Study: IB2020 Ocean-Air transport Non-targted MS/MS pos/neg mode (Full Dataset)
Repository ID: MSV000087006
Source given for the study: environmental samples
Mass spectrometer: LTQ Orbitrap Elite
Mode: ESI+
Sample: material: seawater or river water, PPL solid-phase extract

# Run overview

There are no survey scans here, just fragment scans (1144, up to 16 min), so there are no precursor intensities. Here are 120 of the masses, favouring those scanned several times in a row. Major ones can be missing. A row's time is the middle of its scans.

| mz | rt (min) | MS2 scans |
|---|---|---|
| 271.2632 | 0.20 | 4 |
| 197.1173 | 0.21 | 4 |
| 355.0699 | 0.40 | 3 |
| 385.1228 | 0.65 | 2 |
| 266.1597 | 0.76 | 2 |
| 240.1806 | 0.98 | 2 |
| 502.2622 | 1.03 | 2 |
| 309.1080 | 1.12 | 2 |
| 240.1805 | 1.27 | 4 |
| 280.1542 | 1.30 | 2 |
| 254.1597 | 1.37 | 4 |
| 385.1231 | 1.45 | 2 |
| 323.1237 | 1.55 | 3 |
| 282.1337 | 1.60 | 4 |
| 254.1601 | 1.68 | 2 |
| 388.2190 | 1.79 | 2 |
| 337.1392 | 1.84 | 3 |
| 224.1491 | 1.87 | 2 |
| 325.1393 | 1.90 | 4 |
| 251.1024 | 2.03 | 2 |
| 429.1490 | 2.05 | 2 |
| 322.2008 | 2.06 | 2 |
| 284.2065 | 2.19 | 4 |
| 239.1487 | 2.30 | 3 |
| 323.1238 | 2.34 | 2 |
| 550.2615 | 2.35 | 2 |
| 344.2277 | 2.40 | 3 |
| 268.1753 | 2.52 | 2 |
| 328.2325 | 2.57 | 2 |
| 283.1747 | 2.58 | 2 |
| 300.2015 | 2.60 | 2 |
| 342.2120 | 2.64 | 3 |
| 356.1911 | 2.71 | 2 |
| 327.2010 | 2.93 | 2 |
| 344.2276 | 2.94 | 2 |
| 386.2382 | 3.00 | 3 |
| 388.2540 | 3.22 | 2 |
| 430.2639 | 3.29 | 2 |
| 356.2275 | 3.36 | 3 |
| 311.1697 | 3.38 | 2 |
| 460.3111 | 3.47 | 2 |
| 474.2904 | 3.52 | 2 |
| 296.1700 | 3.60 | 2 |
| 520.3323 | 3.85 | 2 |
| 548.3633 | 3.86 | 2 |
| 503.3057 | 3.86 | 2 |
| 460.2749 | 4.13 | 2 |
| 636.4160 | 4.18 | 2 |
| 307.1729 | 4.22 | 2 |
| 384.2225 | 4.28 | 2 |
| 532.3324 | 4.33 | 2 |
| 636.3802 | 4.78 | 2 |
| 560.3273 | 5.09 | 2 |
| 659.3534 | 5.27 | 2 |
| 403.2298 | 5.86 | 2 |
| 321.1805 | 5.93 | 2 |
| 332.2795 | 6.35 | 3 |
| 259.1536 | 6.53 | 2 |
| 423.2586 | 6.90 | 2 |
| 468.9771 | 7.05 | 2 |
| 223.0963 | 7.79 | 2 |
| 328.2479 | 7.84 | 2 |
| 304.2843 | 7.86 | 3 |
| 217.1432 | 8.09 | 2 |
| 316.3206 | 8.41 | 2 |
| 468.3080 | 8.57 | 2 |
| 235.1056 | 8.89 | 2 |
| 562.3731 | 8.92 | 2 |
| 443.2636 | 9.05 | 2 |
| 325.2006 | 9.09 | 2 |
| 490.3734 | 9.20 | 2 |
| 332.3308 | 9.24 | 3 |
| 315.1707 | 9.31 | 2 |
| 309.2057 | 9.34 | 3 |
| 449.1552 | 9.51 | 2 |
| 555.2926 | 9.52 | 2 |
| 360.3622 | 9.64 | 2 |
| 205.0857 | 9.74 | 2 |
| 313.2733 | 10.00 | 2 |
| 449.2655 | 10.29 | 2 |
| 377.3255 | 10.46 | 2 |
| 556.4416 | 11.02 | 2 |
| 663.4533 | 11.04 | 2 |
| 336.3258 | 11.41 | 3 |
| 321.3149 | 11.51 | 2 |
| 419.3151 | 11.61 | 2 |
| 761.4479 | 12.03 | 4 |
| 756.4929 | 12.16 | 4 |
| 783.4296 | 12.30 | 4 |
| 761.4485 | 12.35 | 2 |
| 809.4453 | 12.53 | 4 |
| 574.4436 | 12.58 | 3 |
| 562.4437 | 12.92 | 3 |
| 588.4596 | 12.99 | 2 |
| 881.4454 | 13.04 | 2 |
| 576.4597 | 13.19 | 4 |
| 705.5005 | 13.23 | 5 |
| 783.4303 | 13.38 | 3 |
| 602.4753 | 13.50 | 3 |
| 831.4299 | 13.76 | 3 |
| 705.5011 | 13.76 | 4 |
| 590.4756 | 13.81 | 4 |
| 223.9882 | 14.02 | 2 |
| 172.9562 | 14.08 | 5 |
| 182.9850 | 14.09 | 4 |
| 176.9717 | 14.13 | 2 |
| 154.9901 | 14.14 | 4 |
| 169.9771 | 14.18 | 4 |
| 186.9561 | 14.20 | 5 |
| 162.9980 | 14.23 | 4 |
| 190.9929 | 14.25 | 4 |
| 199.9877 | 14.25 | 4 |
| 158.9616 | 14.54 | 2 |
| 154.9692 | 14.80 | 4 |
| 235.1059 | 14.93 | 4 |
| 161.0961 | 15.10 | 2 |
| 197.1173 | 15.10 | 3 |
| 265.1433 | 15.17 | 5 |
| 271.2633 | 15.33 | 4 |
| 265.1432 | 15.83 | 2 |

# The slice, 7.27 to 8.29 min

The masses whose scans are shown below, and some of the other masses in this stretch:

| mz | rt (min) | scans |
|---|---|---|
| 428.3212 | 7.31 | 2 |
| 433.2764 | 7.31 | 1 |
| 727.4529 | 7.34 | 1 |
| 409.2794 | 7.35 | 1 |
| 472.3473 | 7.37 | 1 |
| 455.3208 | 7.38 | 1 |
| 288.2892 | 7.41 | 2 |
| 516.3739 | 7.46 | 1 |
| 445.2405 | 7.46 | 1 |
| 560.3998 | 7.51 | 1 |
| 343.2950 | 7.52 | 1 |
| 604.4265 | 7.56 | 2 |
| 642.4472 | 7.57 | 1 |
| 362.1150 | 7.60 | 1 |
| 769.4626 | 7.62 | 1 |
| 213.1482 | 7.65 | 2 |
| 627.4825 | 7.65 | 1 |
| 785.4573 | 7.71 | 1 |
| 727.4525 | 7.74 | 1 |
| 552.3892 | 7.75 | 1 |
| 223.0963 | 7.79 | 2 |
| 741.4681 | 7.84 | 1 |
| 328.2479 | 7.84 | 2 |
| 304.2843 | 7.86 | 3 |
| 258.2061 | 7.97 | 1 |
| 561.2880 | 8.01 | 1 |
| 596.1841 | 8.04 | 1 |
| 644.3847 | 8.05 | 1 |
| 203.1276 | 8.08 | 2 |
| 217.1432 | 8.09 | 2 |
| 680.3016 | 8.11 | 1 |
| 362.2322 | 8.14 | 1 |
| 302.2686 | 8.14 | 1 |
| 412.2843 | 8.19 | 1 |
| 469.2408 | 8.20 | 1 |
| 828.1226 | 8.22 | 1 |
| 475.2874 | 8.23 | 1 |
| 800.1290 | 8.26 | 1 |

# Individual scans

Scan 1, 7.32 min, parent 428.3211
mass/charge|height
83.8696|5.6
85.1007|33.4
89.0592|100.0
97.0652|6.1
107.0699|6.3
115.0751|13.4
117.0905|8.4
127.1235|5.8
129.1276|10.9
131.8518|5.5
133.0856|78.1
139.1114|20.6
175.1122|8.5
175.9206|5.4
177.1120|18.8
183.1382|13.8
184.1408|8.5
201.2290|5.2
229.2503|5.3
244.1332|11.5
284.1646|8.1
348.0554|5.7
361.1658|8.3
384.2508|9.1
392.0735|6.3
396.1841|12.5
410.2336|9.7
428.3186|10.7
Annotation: C20H46NO8+; most likely C20H42O8 as [M+NH4]+. No structure assigned. Estimated probability 0.92. Likely class: Organooxygen compounds. A better scan would help confirm this.
Ranked candidates for C20H42O8 [M+NH4]+: CCCCCCOCCOCCOCCOCCOCCOCCOCCO 0.43; CCC(C)CCOCCOCCOCCOCCOCCOCCOCCO 0.11; something else 0.46
Peak assignments: m/z 85.1007 C6H13+; m/z 89.0592 C4H9O2+; m/z 97.0652 C6H9O+; m/z 107.0699 C4H11O3+; m/z 115.0751 C6H11O2+; m/z 117.0905 C6H13O2+; m/z 129.1276 C8H17O+; m/z 133.0856 C6H13O3+; m/z 139.1114 C9H15O+; m/z 177.1120 C8H17O4+; m/z 428.3186 C20H46NO8+ (precursor)

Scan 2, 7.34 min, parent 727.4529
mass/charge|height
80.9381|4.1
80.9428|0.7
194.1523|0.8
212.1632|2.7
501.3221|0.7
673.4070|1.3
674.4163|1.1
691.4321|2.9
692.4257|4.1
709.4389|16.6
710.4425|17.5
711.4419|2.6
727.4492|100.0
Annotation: Tentative composition C41H63N2O9+. A better scan would help confirm this.

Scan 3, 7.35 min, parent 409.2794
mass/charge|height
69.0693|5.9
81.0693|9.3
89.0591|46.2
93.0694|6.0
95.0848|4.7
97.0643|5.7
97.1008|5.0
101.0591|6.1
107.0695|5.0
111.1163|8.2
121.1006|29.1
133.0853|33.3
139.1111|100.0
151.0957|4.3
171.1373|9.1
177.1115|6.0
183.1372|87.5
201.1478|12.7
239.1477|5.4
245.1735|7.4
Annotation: C20H41O8+; most likely C20H40O8 as [M+H]+. No structure assigned. Estimated probability 0.99.
Peak assignments: m/z 69.0693 C5H9+; m/z 81.0693 C6H9+; m/z 89.0591 C4H9O2+; m/z 93.0694 C7H9+; m/z 95.0848 C7H11+; m/z 97.0643 C6H9O+; m/z 97.1008 C7H13+; m/z 101.0591 C5H9O2+; m/z 107.0695 C4H11O3+; m/z 111.1163 C8H15+; m/z 121.1006 C9H13+; m/z 133.0853 C6H13O3+; m/z 139.1111 C9H15O+; m/z 151.0957 C6H15O4+; m/z 171.1373 C10H19O2+; m/z 177.1115 C8H17O4+; m/z 183.1372 C11H19O2+; m/z 201.1478 C11H21O3+; m/z 239.1477 C10H23O6+; m/z 245.1735 C13H25O4+

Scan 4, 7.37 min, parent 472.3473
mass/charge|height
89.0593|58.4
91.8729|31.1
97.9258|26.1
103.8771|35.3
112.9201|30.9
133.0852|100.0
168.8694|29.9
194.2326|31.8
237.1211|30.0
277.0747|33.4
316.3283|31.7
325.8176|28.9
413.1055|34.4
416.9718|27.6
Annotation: Ion formula C22H50NO9+; adduct and structure open. A better scan would help confirm this.

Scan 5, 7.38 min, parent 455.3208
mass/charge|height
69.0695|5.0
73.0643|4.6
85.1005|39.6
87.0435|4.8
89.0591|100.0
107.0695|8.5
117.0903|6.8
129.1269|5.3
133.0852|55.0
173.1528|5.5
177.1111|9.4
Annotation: C22H47O9+; most likely C22H46O9 as [M+H]+. No structure assigned. Estimated probability 0.96.
Ranked candidates for C22H46O9 [M+H]+: CCCCCCOCCOCCOCCOCCOCCOCCOCCOCCO 0.16; CCC(C)CCOCCOCCOCCOCCOCCOCCOCCOCCO 0.04; something else 0.80
Peak assignments: m/z 69.0695 C5H9+; m/z 73.0643 C4H9O+; m/z 85.1005 C6H13+; m/z 87.0435 C4H7O2+; m/z 89.0591 C4H9O2+; m/z 107.0695 C4H11O3+; m/z 117.0903 C6H13O2+; m/z 129.1269 C8H17O+; m/z 133.0852 C6H13O3+; m/z 173.1528 C10H21O2+; m/z 177.1111 C8H17O4+

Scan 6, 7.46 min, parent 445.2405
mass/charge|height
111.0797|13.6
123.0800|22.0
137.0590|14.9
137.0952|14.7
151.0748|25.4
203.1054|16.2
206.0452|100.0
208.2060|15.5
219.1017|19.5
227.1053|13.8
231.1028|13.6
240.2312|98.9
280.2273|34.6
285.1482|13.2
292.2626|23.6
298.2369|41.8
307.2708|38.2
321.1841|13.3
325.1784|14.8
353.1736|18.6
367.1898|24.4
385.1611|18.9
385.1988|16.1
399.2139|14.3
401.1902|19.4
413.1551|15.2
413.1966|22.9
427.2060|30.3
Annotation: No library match. Formula: undetermined. Small ions: 151.0748 C9H11O2+, 137.0952 C9H13O+, 137.0590 C8H9O2+, 123.0800 C8H11O+, 111.0797 C7H11O+.

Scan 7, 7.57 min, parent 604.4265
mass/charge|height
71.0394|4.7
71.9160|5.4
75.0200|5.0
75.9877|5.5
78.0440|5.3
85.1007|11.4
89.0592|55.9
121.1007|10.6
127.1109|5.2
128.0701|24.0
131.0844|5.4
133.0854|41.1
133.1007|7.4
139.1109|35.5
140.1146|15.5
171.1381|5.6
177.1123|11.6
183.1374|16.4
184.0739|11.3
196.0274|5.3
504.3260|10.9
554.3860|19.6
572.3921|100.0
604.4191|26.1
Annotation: Ion formula C28H62NO12+; adduct and structure open. Estimated probability 0.98. Likely class: Organooxygen compounds. A better scan would help confirm this.
Peak assignments: m/z 85.1007 C6H13+; m/z 89.0592 C4H9O2+; m/z 121.1007 C9H13+; m/z 127.1109 C8H15O+; m/z 131.0844 C10H11+; m/z 133.0854 C6H13O3+; m/z 133.1007 C10H13+; m/z 139.1109 C9H15O+; m/z 171.1381 C10H19O2+; m/z 183.1374 C11H19O2+; m/z 554.3860 C27H56NO10+; m/z 604.4191 C28H62NO12+ (precursor)

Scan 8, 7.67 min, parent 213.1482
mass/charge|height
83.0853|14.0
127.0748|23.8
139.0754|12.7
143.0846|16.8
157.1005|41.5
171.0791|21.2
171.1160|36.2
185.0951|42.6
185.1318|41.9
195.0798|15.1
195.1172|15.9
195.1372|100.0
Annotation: C12H21O3+; most likely C12H20O3 as [M+H]+. No structure assigned.

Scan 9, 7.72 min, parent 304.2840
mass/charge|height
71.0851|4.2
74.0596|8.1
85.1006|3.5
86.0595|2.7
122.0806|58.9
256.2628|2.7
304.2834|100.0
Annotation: [M+H]+ of C17H37NO3; a weak lead is N,N-bis(2-hydroxyethyl)tridecan-1-amine oxide, CCCCCCCCCCCCC[N+]([O-])(CCO)CCO or something close to it. Estimated probability 0.51.
Peak assignments: m/z 71.0851 C5H11+; m/z 74.0596 C3H8NO+; m/z 85.1006 C6H13+; m/z 86.0595 C4H8NO+; m/z 122.0806 C4H12NO3+; m/z 256.2628 C16H34NO+; m/z 304.2834 C17H38NO3+ (precursor)

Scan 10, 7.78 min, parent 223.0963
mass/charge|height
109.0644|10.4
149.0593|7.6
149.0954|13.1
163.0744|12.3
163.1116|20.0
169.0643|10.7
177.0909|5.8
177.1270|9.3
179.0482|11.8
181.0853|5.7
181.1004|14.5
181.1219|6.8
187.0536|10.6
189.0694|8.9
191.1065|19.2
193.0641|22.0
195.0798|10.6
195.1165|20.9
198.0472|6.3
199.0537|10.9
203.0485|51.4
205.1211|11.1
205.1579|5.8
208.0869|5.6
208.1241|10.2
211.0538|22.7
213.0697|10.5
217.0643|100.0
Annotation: Ion formula C12H15O4+; adduct and structure open. A better scan would help confirm this.

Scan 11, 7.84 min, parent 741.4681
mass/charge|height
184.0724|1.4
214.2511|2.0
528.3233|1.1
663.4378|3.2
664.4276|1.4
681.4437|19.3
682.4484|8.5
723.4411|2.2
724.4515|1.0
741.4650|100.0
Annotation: Tentative composition C45H66NaO7+. A better scan would help confirm this. Estimated probability 0.71.
Peak assignments: m/z 663.4378 C45H59O4+; m/z 681.4437 C43H62NaO5+; m/z 741.4650 C45H66NaO7+ (precursor)

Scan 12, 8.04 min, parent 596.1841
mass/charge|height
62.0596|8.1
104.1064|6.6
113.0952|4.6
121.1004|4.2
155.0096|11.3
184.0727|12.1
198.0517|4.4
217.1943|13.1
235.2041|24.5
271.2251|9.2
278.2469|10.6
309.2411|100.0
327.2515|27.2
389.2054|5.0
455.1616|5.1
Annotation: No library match. Formula: undetermined. Small ions: 104.1064 C5H14NO+, 62.0596 C2H8NO+.

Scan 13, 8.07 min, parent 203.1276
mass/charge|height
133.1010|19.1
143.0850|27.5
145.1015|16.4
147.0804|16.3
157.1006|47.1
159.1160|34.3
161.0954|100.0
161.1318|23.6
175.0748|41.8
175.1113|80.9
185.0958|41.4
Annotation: Ion formula C10H19O4+; adduct and structure open. Possibly formed in the source.

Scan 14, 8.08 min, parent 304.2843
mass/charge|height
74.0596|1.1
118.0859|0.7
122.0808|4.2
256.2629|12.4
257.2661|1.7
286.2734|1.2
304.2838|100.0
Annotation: [M+H]+ of C17H37NO3; a weak lead is N,N-bis(2-hydroxyethyl)tridecan-1-amine oxide, CCCCCCCCCCCCC[N+]([O-])(CCO)CCO or something close to it. Estimated probability 0.69. Likely class: Organonitrogen compounds.
Peak assignments: m/z 74.0596 C3H8NO+; m/z 118.0859 C5H12NO2+; m/z 122.0808 C4H12NO3+; m/z 256.2629 C16H34NO+; m/z 286.2734 C17H36NO2+; m/z 304.2838 C17H38NO3+ (precursor)

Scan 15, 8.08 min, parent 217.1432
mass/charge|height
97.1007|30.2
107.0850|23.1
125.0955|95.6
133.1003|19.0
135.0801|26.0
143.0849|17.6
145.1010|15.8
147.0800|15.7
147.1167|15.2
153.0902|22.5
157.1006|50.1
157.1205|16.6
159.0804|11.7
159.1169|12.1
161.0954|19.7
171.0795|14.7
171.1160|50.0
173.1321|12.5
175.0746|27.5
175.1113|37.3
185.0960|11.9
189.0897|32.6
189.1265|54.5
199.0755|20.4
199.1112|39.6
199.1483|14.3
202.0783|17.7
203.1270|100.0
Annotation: C11H21O4+; most likely C11H20O4 as [M+H]+. No structure assigned.

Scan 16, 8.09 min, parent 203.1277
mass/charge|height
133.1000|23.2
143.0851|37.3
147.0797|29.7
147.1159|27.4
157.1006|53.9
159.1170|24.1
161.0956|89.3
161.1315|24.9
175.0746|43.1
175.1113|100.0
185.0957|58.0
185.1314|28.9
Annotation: Ion formula C10H19O4+; adduct and structure open. Possibly formed in the source.

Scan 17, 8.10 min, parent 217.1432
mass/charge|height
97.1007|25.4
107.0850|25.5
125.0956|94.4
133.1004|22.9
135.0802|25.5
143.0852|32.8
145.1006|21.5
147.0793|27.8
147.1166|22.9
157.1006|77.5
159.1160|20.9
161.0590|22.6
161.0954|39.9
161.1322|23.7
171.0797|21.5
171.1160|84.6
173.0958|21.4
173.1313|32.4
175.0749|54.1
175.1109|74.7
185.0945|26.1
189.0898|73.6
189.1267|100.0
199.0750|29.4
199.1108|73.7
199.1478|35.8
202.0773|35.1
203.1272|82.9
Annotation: C11H21O4+; most likely C11H20O4 as [M+H]+. No structure assigned.

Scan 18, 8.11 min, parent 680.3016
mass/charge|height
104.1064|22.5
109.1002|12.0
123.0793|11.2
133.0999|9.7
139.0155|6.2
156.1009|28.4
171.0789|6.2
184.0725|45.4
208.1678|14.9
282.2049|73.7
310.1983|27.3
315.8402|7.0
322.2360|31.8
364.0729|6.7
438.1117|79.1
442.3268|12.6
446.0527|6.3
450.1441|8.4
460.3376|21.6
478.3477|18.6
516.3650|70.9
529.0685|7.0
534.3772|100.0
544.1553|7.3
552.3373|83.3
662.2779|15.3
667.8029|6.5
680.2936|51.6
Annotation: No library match. Formula: undetermined. Small ions: 156.1009 C8H14NO2+, 109.1002 C8H13+, 104.1064 C5H14NO+.

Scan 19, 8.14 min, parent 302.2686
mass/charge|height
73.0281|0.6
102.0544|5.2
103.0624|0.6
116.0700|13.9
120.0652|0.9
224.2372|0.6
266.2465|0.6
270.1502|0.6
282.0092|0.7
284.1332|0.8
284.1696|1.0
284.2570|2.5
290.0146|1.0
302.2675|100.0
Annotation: Likely CCCCCCCCCCCCCNC(C(=O)O)C(C)O or a close isomer (C17H35NO3, [M+H]+). Estimated probability 0.71.
Peak assignments: m/z 73.0281 C3H5O2+; m/z 102.0544 C4H8NO2+; m/z 116.0700 C5H10NO2+; m/z 120.0652 C4H10NO3+; m/z 266.2465 C17H32NO+; m/z 284.2570 C17H34NO2+; m/z 302.2675 C17H36NO3+ (precursor)

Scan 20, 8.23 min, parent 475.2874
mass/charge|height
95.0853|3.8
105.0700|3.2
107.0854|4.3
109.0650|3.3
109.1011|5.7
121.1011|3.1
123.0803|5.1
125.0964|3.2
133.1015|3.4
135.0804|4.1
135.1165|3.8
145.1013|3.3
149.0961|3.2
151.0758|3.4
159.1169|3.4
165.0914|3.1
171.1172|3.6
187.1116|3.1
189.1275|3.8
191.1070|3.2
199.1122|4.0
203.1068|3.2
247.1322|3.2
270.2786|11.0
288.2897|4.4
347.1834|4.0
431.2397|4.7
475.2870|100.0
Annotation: C22H44NaO9+; most likely C22H44O9 as [M+Na]+. No structure assigned. This ion alone may not settle the call. Estimated probability 0.73.
Peak assignments: m/z 95.0853 C7H11+; m/z 105.0700 C8H9+; m/z 107.0854 C8H11+; m/z 109.0650 C7H9O+; m/z 109.1011 C8H13+; m/z 121.1011 C9H13+; m/z 123.0803 C8H11O+; m/z 125.0964 C8H13O+; m/z 133.1015 C10H13+; m/z 135.0804 C9H11O+; m/z 135.1165 C10H15+; m/z 145.1013 C11H13+; m/z 149.0961 C10H13O+; m/z 159.1169 C12H15+; m/z 187.1116 C13H15O+; m/z 247.1322 C15H19O3+; m/z 475.2870 C22H44NaO9+ (precursor)

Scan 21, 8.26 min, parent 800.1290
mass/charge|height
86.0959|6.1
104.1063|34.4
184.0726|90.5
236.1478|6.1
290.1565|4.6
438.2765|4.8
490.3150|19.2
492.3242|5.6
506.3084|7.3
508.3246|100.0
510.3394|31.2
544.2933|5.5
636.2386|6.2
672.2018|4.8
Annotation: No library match. Formula: undetermined. Small ions: 104.1063 C5H14NO+, 86.0959 C5H12N+.

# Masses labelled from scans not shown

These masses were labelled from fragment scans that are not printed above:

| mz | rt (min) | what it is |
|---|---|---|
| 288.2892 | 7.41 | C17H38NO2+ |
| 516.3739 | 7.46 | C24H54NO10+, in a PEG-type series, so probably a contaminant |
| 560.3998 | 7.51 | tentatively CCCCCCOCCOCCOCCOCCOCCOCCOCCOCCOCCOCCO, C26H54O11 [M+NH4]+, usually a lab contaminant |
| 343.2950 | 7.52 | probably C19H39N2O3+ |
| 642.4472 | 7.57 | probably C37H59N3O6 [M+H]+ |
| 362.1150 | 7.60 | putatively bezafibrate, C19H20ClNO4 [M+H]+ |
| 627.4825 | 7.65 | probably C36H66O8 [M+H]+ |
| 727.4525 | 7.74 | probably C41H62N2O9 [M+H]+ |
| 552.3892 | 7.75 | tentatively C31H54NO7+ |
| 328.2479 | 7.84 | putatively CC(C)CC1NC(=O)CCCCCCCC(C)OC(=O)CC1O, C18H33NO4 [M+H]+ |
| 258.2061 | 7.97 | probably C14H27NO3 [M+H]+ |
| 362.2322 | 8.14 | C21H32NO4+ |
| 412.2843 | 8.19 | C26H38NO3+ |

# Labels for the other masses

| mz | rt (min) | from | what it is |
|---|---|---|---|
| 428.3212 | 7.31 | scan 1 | probably C20H42O8 [M+NH4]+, in a PEG-type series, so probably a contaminant |
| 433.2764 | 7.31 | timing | probably [M+Na]+ of the molecule that gives 428.3212 (C20H42O8), in a PEG-type series, so probably a contaminant |
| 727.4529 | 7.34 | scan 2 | tentatively C41H63N2O9+ |
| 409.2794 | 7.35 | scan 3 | probably C20H40O8 [M+H]+ |
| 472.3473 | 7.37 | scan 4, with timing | probably [M+NH4]+ of the molecule that gives 455.3208 (C22H46O9) |
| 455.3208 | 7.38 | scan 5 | probably C22H46O9 [M+H]+ |
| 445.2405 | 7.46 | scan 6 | no label |
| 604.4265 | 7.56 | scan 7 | probably C28H62NO12+, in a PEG-type series, so probably a contaminant |
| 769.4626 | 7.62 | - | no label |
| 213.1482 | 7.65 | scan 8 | probably C12H20O3 [M+H]+ |
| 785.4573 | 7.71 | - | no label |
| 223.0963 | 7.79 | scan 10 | probably C12H15O4+ |
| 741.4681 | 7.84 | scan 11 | tentatively C45H66NaO7+ |
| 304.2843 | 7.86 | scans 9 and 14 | tentatively N,N-bis(2-hydroxyethyl)tridecan-1-amine oxide or an isomer, C17H37NO3 [M+H]+, usually a lab contaminant |
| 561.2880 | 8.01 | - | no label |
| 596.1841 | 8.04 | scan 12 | no label |
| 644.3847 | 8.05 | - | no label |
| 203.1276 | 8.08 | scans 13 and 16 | probably C10H19O4+ |
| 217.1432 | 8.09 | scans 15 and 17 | probably C11H20O4 [M+H]+ |
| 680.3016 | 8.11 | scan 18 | no label |
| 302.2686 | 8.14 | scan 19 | likely CCCCCCCCCCCCCNC(C(=O)O)C(C)O or an isomer, C17H35NO3 [M+H]+ |
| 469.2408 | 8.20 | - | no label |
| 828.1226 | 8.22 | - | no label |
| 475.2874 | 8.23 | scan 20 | probably C22H44O9 [M+Na]+ |
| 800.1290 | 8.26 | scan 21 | no label |

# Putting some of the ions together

- At 7.31 min, 2 masses probably come from one molecule, C20H42O8, in a PEG-type series, so probably a contaminant: 428.3212 [M+NH4]+ and 433.2764 [M+Na]+.
- At 7.38 min, 2 masses probably come from one molecule, C22H46O9: 455.3208 [M+H]+ and 472.3473 [M+NH4]+.